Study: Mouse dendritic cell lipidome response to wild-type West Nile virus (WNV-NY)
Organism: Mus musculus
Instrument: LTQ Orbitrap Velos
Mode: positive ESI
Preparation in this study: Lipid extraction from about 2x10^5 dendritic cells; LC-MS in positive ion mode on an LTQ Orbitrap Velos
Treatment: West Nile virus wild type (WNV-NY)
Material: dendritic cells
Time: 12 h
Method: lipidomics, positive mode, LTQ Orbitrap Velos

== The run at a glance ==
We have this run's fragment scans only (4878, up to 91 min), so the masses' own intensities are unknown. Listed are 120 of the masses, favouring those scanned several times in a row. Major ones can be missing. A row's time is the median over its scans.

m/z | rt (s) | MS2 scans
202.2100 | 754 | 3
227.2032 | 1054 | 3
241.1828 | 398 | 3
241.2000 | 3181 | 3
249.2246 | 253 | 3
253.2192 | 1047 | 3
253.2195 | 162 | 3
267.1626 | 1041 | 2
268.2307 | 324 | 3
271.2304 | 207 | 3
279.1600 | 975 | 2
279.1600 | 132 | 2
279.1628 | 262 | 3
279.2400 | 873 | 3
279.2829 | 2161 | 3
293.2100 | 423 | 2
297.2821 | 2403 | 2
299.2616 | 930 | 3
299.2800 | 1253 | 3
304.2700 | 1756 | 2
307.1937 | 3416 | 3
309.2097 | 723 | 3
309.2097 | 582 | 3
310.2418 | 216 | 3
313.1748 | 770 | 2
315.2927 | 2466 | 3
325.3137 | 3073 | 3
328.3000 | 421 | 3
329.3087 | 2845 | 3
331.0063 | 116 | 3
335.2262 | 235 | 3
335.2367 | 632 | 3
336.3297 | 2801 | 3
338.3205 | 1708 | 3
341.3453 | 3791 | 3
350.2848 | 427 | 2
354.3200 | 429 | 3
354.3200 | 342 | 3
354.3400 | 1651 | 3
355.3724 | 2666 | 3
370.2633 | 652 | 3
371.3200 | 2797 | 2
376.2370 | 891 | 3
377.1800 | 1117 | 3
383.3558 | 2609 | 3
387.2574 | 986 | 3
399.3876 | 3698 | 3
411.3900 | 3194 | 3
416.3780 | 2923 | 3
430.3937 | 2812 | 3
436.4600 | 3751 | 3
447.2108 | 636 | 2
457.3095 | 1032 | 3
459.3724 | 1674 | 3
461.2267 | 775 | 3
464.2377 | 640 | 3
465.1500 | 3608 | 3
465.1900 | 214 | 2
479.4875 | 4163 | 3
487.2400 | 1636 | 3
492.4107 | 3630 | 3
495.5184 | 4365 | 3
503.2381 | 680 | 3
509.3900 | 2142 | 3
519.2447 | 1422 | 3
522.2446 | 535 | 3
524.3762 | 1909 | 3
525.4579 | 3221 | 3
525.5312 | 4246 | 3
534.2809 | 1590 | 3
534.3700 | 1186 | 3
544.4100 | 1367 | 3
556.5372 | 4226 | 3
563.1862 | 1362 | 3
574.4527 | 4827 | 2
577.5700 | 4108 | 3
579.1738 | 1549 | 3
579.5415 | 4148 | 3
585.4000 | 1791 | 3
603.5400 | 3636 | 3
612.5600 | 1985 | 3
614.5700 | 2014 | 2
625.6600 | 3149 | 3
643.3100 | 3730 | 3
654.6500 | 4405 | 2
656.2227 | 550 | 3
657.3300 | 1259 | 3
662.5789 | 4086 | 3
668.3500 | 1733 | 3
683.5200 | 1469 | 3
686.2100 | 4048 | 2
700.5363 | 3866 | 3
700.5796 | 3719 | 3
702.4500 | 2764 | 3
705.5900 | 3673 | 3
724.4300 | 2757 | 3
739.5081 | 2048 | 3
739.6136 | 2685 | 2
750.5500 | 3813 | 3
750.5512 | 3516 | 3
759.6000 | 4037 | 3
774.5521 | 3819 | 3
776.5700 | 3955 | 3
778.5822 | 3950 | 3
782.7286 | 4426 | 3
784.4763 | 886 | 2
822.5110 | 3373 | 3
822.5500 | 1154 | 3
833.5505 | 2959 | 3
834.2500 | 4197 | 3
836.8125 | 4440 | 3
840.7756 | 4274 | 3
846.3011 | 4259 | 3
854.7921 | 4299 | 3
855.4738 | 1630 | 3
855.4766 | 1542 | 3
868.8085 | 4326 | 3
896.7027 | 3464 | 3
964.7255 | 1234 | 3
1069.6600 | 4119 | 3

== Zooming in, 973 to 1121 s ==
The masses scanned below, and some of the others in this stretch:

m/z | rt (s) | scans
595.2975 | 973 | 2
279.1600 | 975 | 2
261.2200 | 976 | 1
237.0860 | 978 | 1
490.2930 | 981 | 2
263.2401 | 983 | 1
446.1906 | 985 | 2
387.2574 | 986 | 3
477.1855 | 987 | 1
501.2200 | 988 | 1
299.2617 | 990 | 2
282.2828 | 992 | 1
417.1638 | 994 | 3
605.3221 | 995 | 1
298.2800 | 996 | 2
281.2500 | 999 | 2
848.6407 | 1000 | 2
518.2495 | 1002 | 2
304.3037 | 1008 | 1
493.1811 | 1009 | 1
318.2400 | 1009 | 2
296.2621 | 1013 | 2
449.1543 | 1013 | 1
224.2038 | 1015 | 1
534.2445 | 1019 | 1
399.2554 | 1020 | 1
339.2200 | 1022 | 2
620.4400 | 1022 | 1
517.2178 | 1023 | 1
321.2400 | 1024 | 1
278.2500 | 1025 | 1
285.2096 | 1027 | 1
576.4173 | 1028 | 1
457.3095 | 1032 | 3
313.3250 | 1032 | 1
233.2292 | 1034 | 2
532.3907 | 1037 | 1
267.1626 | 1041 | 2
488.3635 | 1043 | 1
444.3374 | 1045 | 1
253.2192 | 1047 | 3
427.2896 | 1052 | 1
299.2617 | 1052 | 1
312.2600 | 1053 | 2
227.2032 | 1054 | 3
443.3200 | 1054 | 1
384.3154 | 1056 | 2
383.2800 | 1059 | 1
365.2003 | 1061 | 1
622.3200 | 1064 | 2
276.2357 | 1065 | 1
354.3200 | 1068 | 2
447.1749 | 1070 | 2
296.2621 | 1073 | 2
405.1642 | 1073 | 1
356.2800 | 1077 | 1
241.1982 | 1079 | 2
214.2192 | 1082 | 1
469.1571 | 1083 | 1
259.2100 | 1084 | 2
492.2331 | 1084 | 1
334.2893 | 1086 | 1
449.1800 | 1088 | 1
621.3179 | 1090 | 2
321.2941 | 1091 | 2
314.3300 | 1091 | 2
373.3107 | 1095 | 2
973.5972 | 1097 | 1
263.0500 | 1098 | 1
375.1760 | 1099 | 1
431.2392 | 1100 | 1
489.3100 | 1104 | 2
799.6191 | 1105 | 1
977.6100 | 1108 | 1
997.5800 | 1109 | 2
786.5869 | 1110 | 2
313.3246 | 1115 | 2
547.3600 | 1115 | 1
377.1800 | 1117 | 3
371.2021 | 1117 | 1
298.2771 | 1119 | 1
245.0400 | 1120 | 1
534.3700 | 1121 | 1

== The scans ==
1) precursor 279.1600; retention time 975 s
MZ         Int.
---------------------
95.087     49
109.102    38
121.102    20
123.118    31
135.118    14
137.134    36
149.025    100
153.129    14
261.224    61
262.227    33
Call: Ion C16H23O4+, likely [M+H]+ of C16H22O4; structure open. Estimated probability 0.94. Class: Benzene and substituted derivatives.
Peak formulas, by exact mass: 153.129 = C10H17O+; 149.025 = C8H5O3+; 137.134 = C10H17+; 135.118 = C10H15+; 123.118 = C9H15+; 121.102 = C9H13+; 109.102 = C8H13+; 95.087 = C7H11+

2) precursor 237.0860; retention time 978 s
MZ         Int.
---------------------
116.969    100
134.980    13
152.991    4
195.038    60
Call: Likely calcium adduct ion: CaC8H21O3S+. Estimated probability 0.93.

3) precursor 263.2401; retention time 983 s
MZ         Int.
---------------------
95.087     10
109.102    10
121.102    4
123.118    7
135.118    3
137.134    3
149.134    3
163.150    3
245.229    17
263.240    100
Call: Composition C18H31O+; not identified further. Estimated probability 1.00. Class: Fatty Acyls.
Peak formulas, by exact mass: 263.240 = C18H31O+ (precursor); 245.229 = C18H29+; 163.150 = C12H19+; 149.134 = C11H17+; 137.134 = C10H17+; 135.118 = C10H15+; 123.118 = C9H15+; 121.102 = C9H13+; 109.102 = C8H13+; 95.087 = C7H11+

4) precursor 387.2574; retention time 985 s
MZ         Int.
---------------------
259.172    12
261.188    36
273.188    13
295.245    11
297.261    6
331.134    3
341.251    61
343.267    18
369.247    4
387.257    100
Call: Composition C24H35O4+; not identified further. Estimated probability 0.97.
Peak formulas, by exact mass: 387.257 = C24H35O4+ (precursor); 369.247 = C24H33O3+; 343.267 = C23H35O2+; 341.251 = C23H33O2+; 297.261 = C22H33+; 295.245 = C22H31+; 273.188 = C18H25O2+; 261.188 = C17H25O2+; 259.172 = C17H23O2+

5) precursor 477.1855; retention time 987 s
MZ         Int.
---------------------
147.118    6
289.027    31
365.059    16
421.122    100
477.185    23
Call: Precursor loses C4H8 to 421.122. Formula candidates: C18H29N4O11+ 0.12. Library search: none.

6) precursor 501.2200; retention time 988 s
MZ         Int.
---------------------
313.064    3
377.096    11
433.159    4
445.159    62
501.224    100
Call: Precursor loses C4H8 to 445.159. Formula candidates: C31H34O4P+ 0.61. The first would be C31H33O4P as [M+H]+. Assuming C31H34O4P+: fragment formulas: 445.159 C27H26O4P+, 433.159 C26H26O4P+, 377.096 C22H18O4P+, 313.064 C17H14O4P+. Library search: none.

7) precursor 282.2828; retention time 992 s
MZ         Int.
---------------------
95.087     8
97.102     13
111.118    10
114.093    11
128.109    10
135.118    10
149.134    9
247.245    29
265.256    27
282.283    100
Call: Tentatively the lipid FA 18:1 amide (C18H35NO, [M+H]+). Estimated probability 0.53.
Peak formulas, by exact mass: 282.283 = C18H36NO+ (precursor); 265.256 = C18H33O+; 247.245 = C18H31+; 149.134 = C11H17+; 135.118 = C10H15+; 128.109 = C7H14NO+; 114.093 = C6H12NO+; 111.118 = C8H15+; 97.102 = C7H13+; 95.087 = C7H11+

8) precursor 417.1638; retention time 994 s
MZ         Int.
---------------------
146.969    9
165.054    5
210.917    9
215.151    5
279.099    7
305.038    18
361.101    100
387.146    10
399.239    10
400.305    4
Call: Tentative composition C22H27Cl2N4+. Estimated probability 0.79.
Chance of each structure for C22H26Cl2N4 [M+H]+: CCCCn1cc(C(C)(C)C)nc1-c1cnc(Nc2ccc(Cl)cc2)c(Cl)c1 (16%); something else (84%)
Peak formulas, by exact mass: 361.101 = C18H19Cl2N4+; 305.038 = C14H11Cl2N4+; 279.099 = C19H16Cl+

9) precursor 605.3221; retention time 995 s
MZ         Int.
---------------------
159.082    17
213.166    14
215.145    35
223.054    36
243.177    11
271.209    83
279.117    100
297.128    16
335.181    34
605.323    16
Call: [M+H]+ of C33H50O6P2; probably Bis (2,4-di-tert-butylphenyl) pentaerythritol diphosphite, CC(C)(C)c1ccc(OP2OCC3(CO2)COP(Oc2ccc(C(C)(C)C)cc2C(C)(C)C)OC3)c(C(C)(C)C)c1 or a near isomer. Estimated probability 0.90. Class: Benzene and substituted derivatives.
Chance of each structure for C33H50O6P2 [M+H]+: Bis (2,4-di-tert-butylphenyl) pentaerythritol diphosphite, CC(C)(C)c1ccc(OP2OCC3(CO2)COP(Oc2ccc(C(C)(C)C)cc2C(C)(C)C)OC3)c(C(C)(C)C)c1 (38%); something else (62%)
Peak formulas, by exact mass: 605.323 = C33H51O6P2+ (precursor); 271.209 = C19H27O+; 243.177 = C17H23O+; 215.145 = C15H19O+; 213.166 = C16H21+; 159.082 = C11H11O+

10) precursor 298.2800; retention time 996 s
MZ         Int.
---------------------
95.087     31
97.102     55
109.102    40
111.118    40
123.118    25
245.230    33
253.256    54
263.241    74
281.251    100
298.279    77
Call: Composition C18H36NO2+; not identified further. Estimated probability 0.98.
Peak formulas, by exact mass: 298.279 = C18H36NO2+ (precursor); 281.251 = C18H33O2+; 263.241 = C18H31O+; 253.256 = C17H33O+; 245.230 = C18H29+; 123.118 = C9H15+; 111.118 = C8H15+; 109.102 = C8H13+; 97.102 = C7H13+; 95.087 = C7H11+

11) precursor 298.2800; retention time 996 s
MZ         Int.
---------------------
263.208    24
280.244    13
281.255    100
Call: Composition C18H36NO2+; not identified further. This scan alone may not settle the call.

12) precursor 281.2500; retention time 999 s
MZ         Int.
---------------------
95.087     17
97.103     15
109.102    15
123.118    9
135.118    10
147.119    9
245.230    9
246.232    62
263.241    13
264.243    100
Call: Composition C18H33O2+; not identified further.

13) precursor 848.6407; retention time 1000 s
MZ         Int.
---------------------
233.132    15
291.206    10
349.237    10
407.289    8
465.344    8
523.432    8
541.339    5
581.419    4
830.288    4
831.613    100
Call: Likely CC(O)COC(C)COC(C)COC(C)COC(C)COC(C)COC(C)COC(C)COC(C)COC(C)COC(C)COC(C)COC(C)COC(C)CO (C42H86O15, [M+NH4]+). Estimated probability 0.73. Class: Organooxygen compounds. This scan alone may not settle the call.
Chance of each structure for C42H86O15 [M+NH4]+: CC(O)COC(C)COC(C)COC(C)COC(C)COC(C)COC(C)COC(C)COC(C)COC(C)COC(C)COC(C)COC(C)COC(C)CO (73%); something else (27%)
Peak formulas, by exact mass: 831.613 = C42H87O15+; 523.432 = C28H59O8+; 349.237 = C21H33O4+

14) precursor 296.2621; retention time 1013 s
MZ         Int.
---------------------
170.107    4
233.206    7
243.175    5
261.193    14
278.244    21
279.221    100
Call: Tentative composition C18H34NO2+. This scan alone may not settle the call.

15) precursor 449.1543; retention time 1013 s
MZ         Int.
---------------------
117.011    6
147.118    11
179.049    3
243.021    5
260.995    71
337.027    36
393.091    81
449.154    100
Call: Precursor loses C4H8 to 393.091. Formula candidates: C16H25N4O11+ 0.14. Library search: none.

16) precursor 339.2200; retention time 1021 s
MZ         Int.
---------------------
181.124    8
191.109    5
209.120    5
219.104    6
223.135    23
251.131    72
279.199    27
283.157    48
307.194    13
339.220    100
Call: Ion C19H31O5+, likely [M+H]+ of C19H30O5; structure open. Estimated probability 0.84.
Peak formulas, by exact mass: 339.220 = C19H31O5+ (precursor); 307.194 = C18H27O4+; 283.157 = C15H23O5+; 279.199 = C17H27O3+; 251.131 = C14H19O4+; 223.135 = C13H19O3+; 209.120 = C12H17O3+; 191.109 = C12H15O2+; 181.124 = C11H17O2+

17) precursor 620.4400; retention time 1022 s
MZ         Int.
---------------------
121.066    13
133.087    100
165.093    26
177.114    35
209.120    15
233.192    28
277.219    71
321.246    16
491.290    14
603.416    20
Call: Ion C32H62NO10+, likely [M+NH4]+ of C32H58O10; structure open. Estimated probability 1.00. Class: Benzene and substituted derivatives.
Chance of each structure for C32H58O10 [M+NH4]+: Igepal CA, CC(C)(C)CC(C)(C)c1ccc(OCCOCCOCCOCCOCCOCCOCCOCCOCCO)cc1 (44%); CCCCCCCCc1ccc(OCCOCCOCCOCCOCCOCCOCCOCCOCCO)cc1 (14%); something else (42%)
Peak formulas, by exact mass: 603.416 = C32H59O10+; 491.290 = C24H43O10+; 321.246 = C20H33O3+; 277.219 = C18H29O2+; 233.192 = C16H25O+; 209.120 = C12H17O3+; 177.114 = C8H17O4+; 165.093 = C10H13O2+; 133.087 = C6H13O3+; 121.066 = C8H9O+

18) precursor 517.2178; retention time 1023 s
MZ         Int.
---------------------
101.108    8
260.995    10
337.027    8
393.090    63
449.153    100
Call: Precursor loses C5H8 to 449.153. Fragments with one fitting formula: 101.108 C5H13N2+. Formula: undetermined. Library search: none.

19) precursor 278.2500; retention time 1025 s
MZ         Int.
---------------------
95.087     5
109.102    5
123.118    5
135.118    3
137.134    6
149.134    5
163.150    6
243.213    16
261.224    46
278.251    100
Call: Composition C18H32NO+; not identified further. Estimated probability 0.98.
Peak formulas, by exact mass: 278.251 = C18H32NO+ (precursor); 261.224 = C18H29O+; 243.213 = C18H27+; 163.150 = C12H19+; 149.134 = C11H17+; 137.134 = C10H17+; 135.118 = C10H15+; 123.118 = C9H15+; 109.102 = C8H13+; 95.087 = C7H11+

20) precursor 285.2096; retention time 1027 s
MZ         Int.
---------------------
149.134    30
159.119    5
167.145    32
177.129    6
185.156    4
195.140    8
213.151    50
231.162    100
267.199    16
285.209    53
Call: Ion C16H29O4+, likely [M+H]+ of C16H28O4; structure open. Estimated probability 0.75.
Chance of each structure for C16H28O4 [M+H]+: 1,6-dioxacyclooctadecane-7,18-dione, O=C1CCCCCCCCCCC(=O)OCCCCO1 (17%); 3-methyl-1,5-dioxacycloheptadecane-6,17-dione, CC1COC(=O)CCCCCCCCCCC(=O)OC1 (16%); something else (67%)
Peak formulas, by exact mass: 285.209 = C16H29O4+ (precursor); 267.199 = C16H27O3+; 231.162 = C12H23O4+; 213.151 = C12H21O3+; 195.140 = C12H19O2+; 185.156 = C11H21O2+; 167.145 = C11H19O+; 149.134 = C11H17+

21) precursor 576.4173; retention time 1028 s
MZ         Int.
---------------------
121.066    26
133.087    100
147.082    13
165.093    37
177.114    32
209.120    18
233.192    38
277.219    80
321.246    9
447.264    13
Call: [M+NH4]+ of C30H54O9; best candidate, uncertain: Anapoe-X-114, CC(C)(C)CC(C)(C)c1ccc(OCCOCCOCCOCCOCCOCCOCCOCCO)cc1. Estimated probability 0.61. Class: Benzene and substituted derivatives.
Chance of each structure for C30H54O9 [M+NH4]+: Anapoe-X-114, CC(C)(C)CC(C)(C)c1ccc(OCCOCCOCCOCCOCCOCCOCCOCCO)cc1 (61%); something else (39%)
Peak formulas, by exact mass: 447.264 = C22H39O9+; 277.219 = C18H29O2+; 233.192 = C16H25O+; 209.120 = C12H17O3+; 177.114 = C8H17O4+; 165.093 = C10H13O2+; 147.082 = C10H11O+; 133.087 = C6H13O3+; 121.066 = C8H9O+

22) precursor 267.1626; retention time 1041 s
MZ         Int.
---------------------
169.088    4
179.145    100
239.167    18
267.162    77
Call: Composition C15H23O4+; not identified further. Estimated probability 0.99.
Peak formulas, by exact mass: 267.162 = C15H23O4+ (precursor); 239.167 = C14H23O3+; 179.145 = C12H19O+

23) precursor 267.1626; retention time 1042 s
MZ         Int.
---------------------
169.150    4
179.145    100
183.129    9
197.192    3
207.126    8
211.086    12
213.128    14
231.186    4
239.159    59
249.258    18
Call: Composition C15H23O4+; not identified further. This scan alone may not settle the call. Estimated probability 0.97.
Peak formulas, by exact mass: 213.128 = C15H17O+; 179.145 = C12H19O+

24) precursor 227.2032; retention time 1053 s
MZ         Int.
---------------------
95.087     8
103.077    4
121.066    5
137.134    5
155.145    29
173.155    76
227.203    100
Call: Composition C14H27O2+; not identified further. Estimated probability 0.99. Class: Fatty Acyls.
Peak formulas, by exact mass: 227.203 = C14H27O2+ (precursor); 173.155 = C10H21O2+; 155.145 = C10H19O+; 137.134 = C10H17+; 103.077 = C5H11O2+; 95.087 = C7H11+

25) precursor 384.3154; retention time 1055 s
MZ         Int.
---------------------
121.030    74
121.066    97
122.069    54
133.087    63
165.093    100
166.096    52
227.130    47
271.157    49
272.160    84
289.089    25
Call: Ion C22H42NO4+, likely [M+NH4]+ of C22H38O4; structure open. Estimated probability 0.78.
Peak formulas, by exact mass: 227.130 = C12H19O4+; 165.093 = C10H13O2+; 121.066 = C8H9O+; 121.030 = C7H5O2+

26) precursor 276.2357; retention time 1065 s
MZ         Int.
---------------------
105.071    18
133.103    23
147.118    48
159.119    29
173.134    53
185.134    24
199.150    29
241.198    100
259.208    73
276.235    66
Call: Composition C18H30NO+; not identified further. Estimated probability 0.99.
Peak formulas, by exact mass: 276.235 = C18H30NO+ (precursor); 259.208 = C18H27O+; 241.198 = C18H25+; 199.150 = C15H19+; 173.134 = C13H17+; 159.119 = C12H15+; 147.118 = C11H15+; 133.103 = C10H13+; 105.071 = C8H9+

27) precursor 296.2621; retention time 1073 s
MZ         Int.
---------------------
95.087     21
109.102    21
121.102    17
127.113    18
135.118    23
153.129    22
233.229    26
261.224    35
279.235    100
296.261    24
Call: Tentative composition C18H34NO2+. Estimated probability 0.74.
Peak formulas, by exact mass: 296.261 = C18H34NO2+ (precursor); 279.235 = C18H31O2+; 261.224 = C18H29O+; 233.229 = C17H29+; 153.129 = C10H17O+; 135.118 = C10H15+; 127.113 = C8H15O+; 121.102 = C9H13+; 109.102 = C8H13+; 95.087 = C7H11+

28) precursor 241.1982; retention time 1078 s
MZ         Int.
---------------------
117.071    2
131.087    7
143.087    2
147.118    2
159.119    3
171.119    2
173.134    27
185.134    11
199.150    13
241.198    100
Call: Composition C18H25+; not identified further. Estimated probability 0.99.
Peak formulas, by exact mass: 241.198 = C18H25+ (precursor); 199.150 = C15H19+; 185.134 = C14H17+; 173.134 = C13H17+; 171.119 = C13H15+; 159.119 = C12H15+; 147.118 = C11H15+; 143.087 = C11H11+; 131.087 = C10H11+; 117.071 = C9H9+

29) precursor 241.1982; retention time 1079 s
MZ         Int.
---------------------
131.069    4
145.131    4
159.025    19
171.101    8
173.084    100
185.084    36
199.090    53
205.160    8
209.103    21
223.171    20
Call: Composition C18H25+; not identified further. This scan alone may not settle the call. Much of the strong signal is not assigned to this ion.

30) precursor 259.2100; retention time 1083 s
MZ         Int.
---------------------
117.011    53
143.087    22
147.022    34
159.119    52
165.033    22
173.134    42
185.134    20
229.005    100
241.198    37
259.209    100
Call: Tentative composition C18H27O+. Estimated probability 0.80.
Peak formulas, by exact mass: 259.209 = C18H27O+ (precursor); 241.198 = C18H25+; 185.134 = C14H17+; 173.134 = C13H17+; 159.119 = C12H15+; 143.087 = C11H11+

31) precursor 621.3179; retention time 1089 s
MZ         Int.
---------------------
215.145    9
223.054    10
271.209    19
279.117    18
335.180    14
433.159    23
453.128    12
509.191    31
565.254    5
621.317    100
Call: Ion C33H51O7P2+, likely [M+H]+ of C33H50O7P2; structure open. Estimated probability 0.96. Class: Benzene and substituted derivatives.
Peak formulas, by exact mass: 621.317 = C33H51O7P2+ (precursor); 565.254 = C29H43O7P2+; 509.191 = C25H35O7P2+; 453.128 = C21H27O7P2+; 433.159 = C19H31O7P2+; 271.209 = C19H27O+; 215.145 = C15H19O+

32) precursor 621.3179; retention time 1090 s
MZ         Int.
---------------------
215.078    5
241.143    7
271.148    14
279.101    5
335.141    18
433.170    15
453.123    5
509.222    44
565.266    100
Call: Composition C33H51O7P2+; not identified further. This scan alone may not settle the call.

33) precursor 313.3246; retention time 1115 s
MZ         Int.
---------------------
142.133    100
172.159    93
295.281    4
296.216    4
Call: Composition C19H41N2O+; not identified further. This scan alone may not settle the call.

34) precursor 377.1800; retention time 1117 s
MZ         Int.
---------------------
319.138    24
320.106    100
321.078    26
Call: Formula candidates: C24H25O4+ 0.11. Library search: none.

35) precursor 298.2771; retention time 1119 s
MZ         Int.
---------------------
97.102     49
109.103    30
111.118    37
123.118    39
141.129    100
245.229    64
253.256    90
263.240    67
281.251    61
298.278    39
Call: Composition C18H36NO2+; not identified further. Estimated probability 0.98.
Peak formulas, by exact mass: 298.278 = C18H36NO2+ (precursor); 281.251 = C18H33O2+; 263.240 = C18H31O+; 253.256 = C17H33O+; 245.229 = C18H29+; 141.129 = C9H17O+; 123.118 = C9H15+; 111.118 = C8H15+; 109.103 = C8H13+; 97.102 = C7H13+

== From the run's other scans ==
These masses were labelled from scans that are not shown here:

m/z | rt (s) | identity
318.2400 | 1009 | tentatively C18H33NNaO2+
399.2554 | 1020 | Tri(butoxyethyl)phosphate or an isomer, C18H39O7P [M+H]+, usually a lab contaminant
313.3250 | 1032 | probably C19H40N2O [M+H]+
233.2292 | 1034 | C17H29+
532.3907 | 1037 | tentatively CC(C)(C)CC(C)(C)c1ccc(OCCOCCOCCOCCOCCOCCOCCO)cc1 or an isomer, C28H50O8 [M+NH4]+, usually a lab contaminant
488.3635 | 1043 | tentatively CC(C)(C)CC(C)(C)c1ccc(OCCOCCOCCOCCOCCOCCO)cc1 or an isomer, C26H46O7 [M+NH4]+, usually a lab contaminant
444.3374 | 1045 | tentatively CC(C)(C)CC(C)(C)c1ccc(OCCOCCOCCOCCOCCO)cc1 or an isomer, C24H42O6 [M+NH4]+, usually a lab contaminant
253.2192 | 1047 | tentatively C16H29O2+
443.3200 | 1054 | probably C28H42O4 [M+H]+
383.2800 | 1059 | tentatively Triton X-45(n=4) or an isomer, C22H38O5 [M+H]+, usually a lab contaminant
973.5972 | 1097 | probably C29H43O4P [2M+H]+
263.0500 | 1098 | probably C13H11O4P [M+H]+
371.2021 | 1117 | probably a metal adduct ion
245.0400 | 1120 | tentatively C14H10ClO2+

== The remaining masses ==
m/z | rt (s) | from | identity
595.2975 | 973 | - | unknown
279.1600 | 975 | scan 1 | probably C16H22O4 [M+H]+
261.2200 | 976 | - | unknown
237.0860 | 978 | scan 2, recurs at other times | probably a calcium adduct ion (perhaps background, or a peak's tail)
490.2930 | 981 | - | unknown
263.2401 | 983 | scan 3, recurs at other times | C18H31O+ (perhaps background, or a peak's tail)
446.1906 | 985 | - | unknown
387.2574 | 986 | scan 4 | C24H35O4+
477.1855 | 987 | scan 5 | unknown
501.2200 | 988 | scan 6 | unknown
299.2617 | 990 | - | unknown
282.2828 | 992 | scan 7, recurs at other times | tentatively FA 18:1 amide, C18H35NO [M+H]+, usually a lab contaminant (perhaps background, or a peak's tail)
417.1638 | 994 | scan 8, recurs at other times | tentatively C22H27Cl2N4+ (perhaps background, or a peak's tail)
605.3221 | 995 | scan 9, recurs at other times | likely Bis (2,4-di-tert-butylphenyl) pentaerythritol diphosphite or an isomer, C33H50O6P2 [M+H]+, usually a lab contaminant (perhaps background, or a peak's tail)
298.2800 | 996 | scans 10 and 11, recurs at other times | C18H36NO2+ (perhaps background, or a peak's tail)
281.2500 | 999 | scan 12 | probably C18H33O2+
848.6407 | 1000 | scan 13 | likely CC(O)COC(C)COC(C)COC(C)COC(C)COC(C)COC(C)COC(C)COC(C)COC(C)COC(C)COC(C)COC(C)COC(C)CO, C42H86O15 [M+NH4]+, usually a lab contaminant
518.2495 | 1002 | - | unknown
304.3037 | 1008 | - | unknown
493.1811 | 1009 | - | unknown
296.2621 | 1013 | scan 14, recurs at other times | tentatively C18H34NO2+ (perhaps background, or a peak's tail)
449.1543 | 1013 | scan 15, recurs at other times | unknown (perhaps background, or a peak's tail)
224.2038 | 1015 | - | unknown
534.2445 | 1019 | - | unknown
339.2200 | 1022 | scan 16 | probably C19H30O5 [M+H]+
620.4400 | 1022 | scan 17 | probably C32H58O10 [M+NH4]+
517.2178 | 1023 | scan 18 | unknown
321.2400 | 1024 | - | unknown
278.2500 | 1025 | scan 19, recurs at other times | C18H32NO+ (perhaps background, or a peak's tail)
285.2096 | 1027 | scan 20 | probably C16H28O4 [M+H]+
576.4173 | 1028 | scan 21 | tentatively Anapoe-X-114, C30H54O9 [M+NH4]+, usually a lab contaminant
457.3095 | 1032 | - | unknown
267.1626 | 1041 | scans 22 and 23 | C15H23O4+
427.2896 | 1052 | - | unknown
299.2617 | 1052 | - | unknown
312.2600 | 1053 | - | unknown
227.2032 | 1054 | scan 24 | C14H27O2+
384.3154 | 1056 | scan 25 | probably C22H38O4 [M+NH4]+
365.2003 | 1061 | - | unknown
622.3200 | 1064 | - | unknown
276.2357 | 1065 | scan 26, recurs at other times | C18H30NO+ (perhaps background, or a peak's tail)
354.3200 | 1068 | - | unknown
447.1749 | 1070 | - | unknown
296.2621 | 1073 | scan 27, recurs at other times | tentatively C18H34NO2+ (perhaps background, or a peak's tail)
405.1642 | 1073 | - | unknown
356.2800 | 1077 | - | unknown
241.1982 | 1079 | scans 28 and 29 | C18H25+
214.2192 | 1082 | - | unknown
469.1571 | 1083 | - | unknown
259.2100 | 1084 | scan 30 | tentatively C18H27O+
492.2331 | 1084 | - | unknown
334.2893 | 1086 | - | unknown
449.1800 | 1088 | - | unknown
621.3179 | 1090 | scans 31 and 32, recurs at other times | probably C33H50O7P2 [M+H]+ (perhaps background, or a peak's tail)
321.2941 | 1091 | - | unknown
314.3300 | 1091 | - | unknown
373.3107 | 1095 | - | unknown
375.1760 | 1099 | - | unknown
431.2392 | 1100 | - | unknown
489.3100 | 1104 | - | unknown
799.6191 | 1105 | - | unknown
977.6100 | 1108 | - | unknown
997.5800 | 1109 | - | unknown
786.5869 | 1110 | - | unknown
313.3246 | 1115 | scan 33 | probably C19H41N2O+
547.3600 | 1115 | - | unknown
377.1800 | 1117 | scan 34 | unknown
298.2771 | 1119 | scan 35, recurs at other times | C18H36NO2+ (perhaps background, or a peak's tail)
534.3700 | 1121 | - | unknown